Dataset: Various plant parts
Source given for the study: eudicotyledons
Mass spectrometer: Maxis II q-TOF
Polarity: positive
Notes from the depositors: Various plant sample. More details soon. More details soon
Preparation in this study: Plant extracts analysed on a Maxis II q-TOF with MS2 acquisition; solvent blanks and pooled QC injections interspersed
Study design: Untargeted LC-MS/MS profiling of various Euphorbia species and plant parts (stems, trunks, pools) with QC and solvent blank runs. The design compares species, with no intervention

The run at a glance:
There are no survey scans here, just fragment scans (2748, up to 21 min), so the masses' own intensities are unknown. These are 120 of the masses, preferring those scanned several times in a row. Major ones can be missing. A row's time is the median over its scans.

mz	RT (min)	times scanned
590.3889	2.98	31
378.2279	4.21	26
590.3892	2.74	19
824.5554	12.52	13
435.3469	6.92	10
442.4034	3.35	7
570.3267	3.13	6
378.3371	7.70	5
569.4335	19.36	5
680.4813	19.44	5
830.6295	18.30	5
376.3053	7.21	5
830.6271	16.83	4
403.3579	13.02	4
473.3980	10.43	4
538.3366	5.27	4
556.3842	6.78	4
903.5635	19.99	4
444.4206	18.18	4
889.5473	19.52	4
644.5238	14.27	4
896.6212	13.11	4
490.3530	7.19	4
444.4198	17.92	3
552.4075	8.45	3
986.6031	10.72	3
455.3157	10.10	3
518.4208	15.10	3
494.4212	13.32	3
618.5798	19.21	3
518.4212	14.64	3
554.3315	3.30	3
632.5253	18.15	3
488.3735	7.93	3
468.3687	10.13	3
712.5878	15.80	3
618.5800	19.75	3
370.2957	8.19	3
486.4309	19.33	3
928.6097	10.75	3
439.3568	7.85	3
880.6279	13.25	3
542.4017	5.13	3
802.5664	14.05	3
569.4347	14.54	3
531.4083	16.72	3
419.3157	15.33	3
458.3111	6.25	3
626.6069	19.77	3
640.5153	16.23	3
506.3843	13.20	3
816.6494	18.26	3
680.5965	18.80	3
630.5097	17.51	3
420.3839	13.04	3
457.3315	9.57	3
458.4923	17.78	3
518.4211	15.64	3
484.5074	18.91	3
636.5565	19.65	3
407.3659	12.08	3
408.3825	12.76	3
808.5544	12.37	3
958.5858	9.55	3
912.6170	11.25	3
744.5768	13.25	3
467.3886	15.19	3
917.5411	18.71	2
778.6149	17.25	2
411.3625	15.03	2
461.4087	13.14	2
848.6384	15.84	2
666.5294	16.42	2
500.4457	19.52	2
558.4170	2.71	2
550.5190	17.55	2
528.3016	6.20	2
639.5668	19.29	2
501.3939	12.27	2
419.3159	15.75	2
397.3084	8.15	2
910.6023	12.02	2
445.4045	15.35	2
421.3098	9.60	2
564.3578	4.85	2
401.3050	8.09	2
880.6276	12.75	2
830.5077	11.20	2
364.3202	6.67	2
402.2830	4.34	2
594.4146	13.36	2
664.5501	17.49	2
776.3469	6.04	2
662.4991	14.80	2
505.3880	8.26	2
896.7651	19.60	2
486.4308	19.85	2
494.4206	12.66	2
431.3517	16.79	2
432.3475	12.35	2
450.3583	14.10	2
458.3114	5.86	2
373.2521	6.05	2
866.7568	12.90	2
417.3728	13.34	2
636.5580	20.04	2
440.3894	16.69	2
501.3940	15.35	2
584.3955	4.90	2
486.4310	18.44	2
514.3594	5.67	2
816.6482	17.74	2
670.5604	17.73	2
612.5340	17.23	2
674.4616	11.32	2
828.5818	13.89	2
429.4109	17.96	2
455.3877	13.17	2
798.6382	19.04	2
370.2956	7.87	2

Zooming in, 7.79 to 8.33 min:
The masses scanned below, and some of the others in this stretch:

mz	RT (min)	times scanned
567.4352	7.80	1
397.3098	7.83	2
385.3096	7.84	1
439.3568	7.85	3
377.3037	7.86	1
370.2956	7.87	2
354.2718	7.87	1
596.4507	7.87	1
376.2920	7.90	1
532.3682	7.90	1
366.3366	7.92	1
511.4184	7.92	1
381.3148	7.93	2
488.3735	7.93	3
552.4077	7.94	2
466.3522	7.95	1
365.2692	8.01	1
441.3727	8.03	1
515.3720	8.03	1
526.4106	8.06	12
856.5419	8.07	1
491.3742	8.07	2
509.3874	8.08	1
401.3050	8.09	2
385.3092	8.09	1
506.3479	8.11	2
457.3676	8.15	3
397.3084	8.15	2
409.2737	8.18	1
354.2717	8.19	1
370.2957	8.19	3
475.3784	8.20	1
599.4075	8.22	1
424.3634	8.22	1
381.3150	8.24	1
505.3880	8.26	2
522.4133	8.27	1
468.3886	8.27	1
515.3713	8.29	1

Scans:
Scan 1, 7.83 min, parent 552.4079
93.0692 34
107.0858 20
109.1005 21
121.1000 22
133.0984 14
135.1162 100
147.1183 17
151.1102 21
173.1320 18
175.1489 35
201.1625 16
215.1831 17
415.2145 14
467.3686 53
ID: Small ions: 173.1320 C13H17+, 109.1005 C8H13+, 107.0858 C8H11+, 93.0692 C7H9+.

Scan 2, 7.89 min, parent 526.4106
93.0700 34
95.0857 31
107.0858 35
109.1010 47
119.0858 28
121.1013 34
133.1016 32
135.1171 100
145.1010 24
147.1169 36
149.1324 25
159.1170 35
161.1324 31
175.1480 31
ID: Assigned ions: 109.1010 C8H13+, 107.0858 C8H11+. Ion C30H56NO6+, likely [M+NH4]+ of C30H52O6; structure open.

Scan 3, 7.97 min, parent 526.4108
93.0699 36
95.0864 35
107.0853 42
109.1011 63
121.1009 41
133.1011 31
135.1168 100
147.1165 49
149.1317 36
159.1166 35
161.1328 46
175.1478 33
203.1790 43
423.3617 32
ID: Peaks explained: 109.1011 C8H13+, 107.0853 C8H11+, 95.0864 C7H11+, 93.0699 C7H9+. Ion C30H56NO6+, likely [M+NH4]+ of C30H52O6; structure open.

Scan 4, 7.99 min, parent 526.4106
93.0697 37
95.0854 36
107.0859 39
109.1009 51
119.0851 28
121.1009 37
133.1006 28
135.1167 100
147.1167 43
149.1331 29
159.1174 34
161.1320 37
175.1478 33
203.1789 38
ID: Peaks explained: 109.1009 C8H13+, 107.0859 C8H11+, 95.0854 C7H11+, 93.0697 C7H9+. Ion C30H56NO6+, likely [M+NH4]+ of C30H52O6; structure open.

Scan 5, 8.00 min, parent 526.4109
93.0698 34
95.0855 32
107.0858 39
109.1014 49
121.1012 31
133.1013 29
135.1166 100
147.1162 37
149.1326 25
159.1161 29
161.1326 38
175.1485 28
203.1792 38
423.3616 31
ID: Assigned ions: 109.1014 C8H13+, 107.0858 C8H11+, 95.0855 C7H11+, 93.0698 C7H9+. Ion C30H56NO6+, likely [M+NH4]+ of C30H52O6; structure open.

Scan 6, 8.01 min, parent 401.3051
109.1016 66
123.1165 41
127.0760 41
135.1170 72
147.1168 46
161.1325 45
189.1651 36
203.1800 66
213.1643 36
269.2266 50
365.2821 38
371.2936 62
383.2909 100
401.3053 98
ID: Assigned ions: 371.2936 C25H39O2+, 269.2266 C20H29+, 127.0760 C7H11O2+, 109.1016 C8H13+. Ion C26H41O3+, likely [M+H]+ of C26H40O3; structure open.

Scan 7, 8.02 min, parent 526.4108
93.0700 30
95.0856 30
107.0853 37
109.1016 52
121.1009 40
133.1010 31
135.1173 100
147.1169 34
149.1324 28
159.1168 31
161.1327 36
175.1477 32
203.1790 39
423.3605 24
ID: Fragment formulas: 109.1016 C8H13+, 107.0853 C8H11+, 93.0700 C7H9+. Ion C30H56NO6+, likely [M+NH4]+ of C30H52O6; structure open.

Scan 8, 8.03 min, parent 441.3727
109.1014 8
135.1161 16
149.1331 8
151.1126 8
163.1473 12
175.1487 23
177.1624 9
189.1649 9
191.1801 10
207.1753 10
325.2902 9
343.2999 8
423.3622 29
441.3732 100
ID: The ion is C30H49O2+. A better scan would help confirm this.

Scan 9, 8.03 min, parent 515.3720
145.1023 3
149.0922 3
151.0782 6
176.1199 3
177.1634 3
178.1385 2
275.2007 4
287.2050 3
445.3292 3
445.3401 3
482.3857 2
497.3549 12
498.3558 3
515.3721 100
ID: Small ions: 149.0922 C5H13N2O3+.

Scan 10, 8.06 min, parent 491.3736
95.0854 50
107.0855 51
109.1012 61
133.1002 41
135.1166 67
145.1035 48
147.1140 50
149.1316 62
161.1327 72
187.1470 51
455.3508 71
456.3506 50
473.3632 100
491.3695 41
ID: Peaks explained: 473.3632 C30H49O4+, 455.3508 C30H47O3+, 109.1012 C8H13+. The ion is C30H51O5+.

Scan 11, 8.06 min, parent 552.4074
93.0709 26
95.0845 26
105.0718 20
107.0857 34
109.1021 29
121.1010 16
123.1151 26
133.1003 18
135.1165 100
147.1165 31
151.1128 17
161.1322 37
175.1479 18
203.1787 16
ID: Small ions: 107.0857 C8H11+.

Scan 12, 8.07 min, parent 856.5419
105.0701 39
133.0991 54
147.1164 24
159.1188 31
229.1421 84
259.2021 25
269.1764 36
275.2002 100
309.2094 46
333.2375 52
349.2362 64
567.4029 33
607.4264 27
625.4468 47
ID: Small ions: 105.0701 C8H9+.

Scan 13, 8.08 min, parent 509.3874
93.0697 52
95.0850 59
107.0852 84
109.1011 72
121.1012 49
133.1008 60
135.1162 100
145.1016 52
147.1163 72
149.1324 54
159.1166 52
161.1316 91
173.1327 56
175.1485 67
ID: Small ions: 173.1327 C13H17+, 109.1011 C8H13+, 107.0852 C8H11+, 95.0850 C7H11+, 93.0697 C7H9+.

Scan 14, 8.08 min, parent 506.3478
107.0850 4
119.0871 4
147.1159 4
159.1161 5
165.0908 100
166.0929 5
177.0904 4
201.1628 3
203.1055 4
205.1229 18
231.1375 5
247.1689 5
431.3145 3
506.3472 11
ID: Assigned ions: 247.1689 C16H23O2+, 231.1375 C15H19O2+, 205.1229 C13H17O2+, 165.0908 C10H13O2+. Ion C29H48NO6+, likely [M+NH4]+ of C29H44O6; structure open. Likely class: Prenol lipids.

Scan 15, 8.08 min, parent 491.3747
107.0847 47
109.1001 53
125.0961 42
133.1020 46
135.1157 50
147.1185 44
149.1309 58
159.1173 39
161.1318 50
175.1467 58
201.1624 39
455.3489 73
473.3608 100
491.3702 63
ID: Peaks explained: 473.3608 C30H49O4+, 107.0847 C8H11+. Ion formula probably C30H51O5+.

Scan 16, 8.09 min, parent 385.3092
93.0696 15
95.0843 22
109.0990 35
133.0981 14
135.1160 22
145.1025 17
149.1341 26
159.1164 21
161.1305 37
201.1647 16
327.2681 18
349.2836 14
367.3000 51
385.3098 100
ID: Fragments: 367.3000 C26H39O+, 327.2681 C23H35O+. The ion is C26H41O2+.

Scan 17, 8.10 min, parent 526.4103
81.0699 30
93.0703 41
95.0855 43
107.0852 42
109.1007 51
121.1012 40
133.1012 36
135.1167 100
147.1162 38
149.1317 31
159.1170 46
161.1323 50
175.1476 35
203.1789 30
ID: Ion C30H56NO6+, likely [M+NH4]+ of C30H52O6; structure open.

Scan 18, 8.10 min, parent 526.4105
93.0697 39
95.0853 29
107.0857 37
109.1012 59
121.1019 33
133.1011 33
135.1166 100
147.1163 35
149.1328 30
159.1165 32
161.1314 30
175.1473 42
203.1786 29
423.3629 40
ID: Assigned ions: 109.1012 C8H13+, 93.0697 C7H9+. Ion C30H56NO6+, likely [M+NH4]+ of C30H52O6; structure open.

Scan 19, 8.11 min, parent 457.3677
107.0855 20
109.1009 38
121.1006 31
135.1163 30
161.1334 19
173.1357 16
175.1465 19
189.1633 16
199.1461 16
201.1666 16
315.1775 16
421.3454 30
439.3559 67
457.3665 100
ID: The ion is C30H49O3+. A better scan would help confirm this.

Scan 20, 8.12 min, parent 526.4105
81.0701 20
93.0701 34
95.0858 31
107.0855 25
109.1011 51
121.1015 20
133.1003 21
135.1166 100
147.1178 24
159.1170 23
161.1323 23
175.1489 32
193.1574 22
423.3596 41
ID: Fragments: 109.1011 C8H13+, 107.0855 C8H11+, 95.0858 C7H11+, 93.0701 C7H9+. Ion C30H56NO6+, likely [M+NH4]+ of C30H52O6; structure open.

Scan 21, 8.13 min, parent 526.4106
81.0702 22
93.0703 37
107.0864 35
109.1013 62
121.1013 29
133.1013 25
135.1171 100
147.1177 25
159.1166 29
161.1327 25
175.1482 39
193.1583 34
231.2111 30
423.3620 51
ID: Assigned product ions: 193.1583 C13H21O+, 109.1013 C8H13+, 107.0864 C8H11+, 93.0703 C7H9+. Ion C30H56NO6+, likely [M+NH4]+ of C30H52O6; structure open.

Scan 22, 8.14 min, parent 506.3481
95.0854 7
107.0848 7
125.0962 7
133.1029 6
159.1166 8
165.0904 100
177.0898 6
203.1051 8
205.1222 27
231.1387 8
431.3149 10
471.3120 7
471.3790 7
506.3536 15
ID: Peaks explained: 205.1222 C13H17O2+, 165.0904 C10H13O2+. Ion C29H48NO6+, likely [M+NH4]+ of C29H44O6; structure open.

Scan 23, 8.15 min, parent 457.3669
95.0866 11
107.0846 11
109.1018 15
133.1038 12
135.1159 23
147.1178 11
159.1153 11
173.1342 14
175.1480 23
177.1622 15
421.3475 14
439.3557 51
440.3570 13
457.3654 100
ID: Fragment formulas: 439.3557 C30H47O2+, 421.3475 C30H45O+, 109.1018 C8H13+, 107.0846 C8H11+. The ion is C30H49O3+.

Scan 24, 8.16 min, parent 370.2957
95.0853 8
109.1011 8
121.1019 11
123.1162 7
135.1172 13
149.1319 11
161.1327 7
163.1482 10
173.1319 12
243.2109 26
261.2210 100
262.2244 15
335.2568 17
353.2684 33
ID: Assigned product ions: 353.2684 C21H37O4+, 261.2210 C18H29O+. Ion C21H40NO4+, likely [M+NH4]+ of C21H36O4; structure open.

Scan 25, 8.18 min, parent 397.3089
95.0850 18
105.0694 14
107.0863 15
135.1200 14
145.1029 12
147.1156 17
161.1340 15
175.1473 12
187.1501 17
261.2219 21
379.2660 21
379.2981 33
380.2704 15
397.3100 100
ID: Fragment formulas: 379.2981 C27H39O+, 261.2219 C18H29O+, 107.0863 C8H11+, 95.0850 C7H11+. The ion is C27H41O2+.

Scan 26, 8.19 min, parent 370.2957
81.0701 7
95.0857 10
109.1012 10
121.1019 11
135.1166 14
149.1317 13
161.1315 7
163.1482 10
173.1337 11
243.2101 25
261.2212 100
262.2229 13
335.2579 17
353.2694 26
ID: Peaks explained: 353.2694 C21H37O4+, 335.2579 C21H35O3+, 261.2212 C18H29O+, 243.2101 C18H27+. Ion C21H40NO4+, likely [M+NH4]+ of C21H36O4; structure open.

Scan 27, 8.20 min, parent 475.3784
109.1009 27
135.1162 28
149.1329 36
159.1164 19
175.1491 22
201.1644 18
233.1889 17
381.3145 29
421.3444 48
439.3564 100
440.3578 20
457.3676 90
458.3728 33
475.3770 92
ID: Assigned ions: 457.3676 C30H49O3+, 439.3564 C30H47O2+. [M+H]+ of C30H50O4; a weak lead is Soyasapogenol A, CC1(C)CC2C3=CCC4C5(C)CCC(O)C(C)(CO)C5CCC4(C)C3(C)CCC2(C)C(O)C1O or something close to it.
Candidates for C30H50O4 [M+H]+, with the chance of each:
0.39 Soyasapogenol A, CC1(C)CC2C3=CCC4C5(C)CCC(O)C(C)(CO)C5CCC4(C)C3(C)CCC2(C)C(O)C1O
0.03 Dihydropriverogenin A, CC1(C)CC(O)C2(CO)C(O)CC3(C)C(=CCC4C5(C)CCC(O)C(C)(C)C5CCC43C)C2C1
0.03 CC1(C)CCC23COC4(CCC5C6(C)CCC(O)C(C)(CO)C6CCC5(C)C4(C)CC2O)C3C1
0.55 none of these

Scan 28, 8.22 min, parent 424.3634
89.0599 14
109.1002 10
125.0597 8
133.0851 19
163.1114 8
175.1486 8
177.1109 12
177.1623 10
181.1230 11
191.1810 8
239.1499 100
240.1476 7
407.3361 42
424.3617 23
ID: Fragments: 407.3361 C22H47O6+, 239.1499 C10H23O6+, 181.1230 C11H17O2+. Likely Laureth-5, CCCCCCCCCCCCOCCOCCOCCOCCOCCO or a close isomer (C22H46O6, [M+NH4]+).

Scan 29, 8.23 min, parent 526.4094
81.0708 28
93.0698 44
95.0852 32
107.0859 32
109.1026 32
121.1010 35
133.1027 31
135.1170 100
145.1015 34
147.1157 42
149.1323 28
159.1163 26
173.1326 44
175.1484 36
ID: Assigned product ions: 173.1326 C13H17+, 145.1015 C11H13+, 107.0859 C8H11+, 95.0852 C7H11+, 93.0698 C7H9+, 81.0708 C6H9+. Ion C30H56NO6+, likely [M+NH4]+ of C30H52O6; structure open.

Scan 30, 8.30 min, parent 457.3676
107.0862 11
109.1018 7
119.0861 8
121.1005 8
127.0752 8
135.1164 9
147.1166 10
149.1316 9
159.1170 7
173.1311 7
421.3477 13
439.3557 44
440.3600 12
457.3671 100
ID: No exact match. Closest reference: 2a-Acetoxy-3,22-stictandione, CC(=O)OC1CC2(C)C(CCC3(C)C2CCC2C4(C)CCC(C)(C)C(=O)C4CCC23C)C(C)(C)C1=O ([M+H]+ 499.3782), shifted by -42.0106 (-C2H2O). Formula C30H48O3, [M+H]+. The link is tentative.

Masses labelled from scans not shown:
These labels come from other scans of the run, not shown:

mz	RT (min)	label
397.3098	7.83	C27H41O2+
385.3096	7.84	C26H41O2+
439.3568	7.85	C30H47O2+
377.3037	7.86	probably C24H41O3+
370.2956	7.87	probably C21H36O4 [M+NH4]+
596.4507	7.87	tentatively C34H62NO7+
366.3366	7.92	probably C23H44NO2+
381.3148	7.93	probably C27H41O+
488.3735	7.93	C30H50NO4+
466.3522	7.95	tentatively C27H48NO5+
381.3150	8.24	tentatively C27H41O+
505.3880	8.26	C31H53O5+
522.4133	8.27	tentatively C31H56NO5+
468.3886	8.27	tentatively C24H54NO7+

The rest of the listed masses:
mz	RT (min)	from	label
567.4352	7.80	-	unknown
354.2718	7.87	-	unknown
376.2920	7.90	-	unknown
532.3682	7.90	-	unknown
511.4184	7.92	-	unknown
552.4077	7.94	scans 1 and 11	unknown
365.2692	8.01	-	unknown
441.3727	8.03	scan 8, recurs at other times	probably C30H49O2+ (perhaps background, or a peak's tail)
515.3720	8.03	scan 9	unknown
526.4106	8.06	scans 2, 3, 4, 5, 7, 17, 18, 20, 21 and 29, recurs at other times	probably C30H52O6 [M+NH4]+ (perhaps background, or a peak's tail)
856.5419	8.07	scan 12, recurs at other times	unknown (perhaps background, or a peak's tail)
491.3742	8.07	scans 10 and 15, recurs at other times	C30H51O5+ (perhaps background, or a peak's tail)
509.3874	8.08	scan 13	unknown
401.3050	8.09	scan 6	probably C26H40O3 [M+H]+
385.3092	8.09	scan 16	probably C26H41O2+
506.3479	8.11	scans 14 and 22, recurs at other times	probably C29H44O6 [M+NH4]+ (perhaps background, or a peak's tail)
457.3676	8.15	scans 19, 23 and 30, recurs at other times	probably C30H48O3 [M+H]+ (perhaps background, or a peak's tail)
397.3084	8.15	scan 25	probably C27H41O2+
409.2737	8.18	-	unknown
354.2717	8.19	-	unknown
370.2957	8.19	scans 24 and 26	probably C21H36O4 [M+NH4]+
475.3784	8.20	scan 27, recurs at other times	tentatively Soyasapogenol A or an isomer, C30H50O4 [M+H]+ (perhaps background, or a peak's tail)
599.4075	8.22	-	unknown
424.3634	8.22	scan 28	likely Laureth-5 or an isomer, C22H46O6 [M+NH4]+, usually a lab contaminant
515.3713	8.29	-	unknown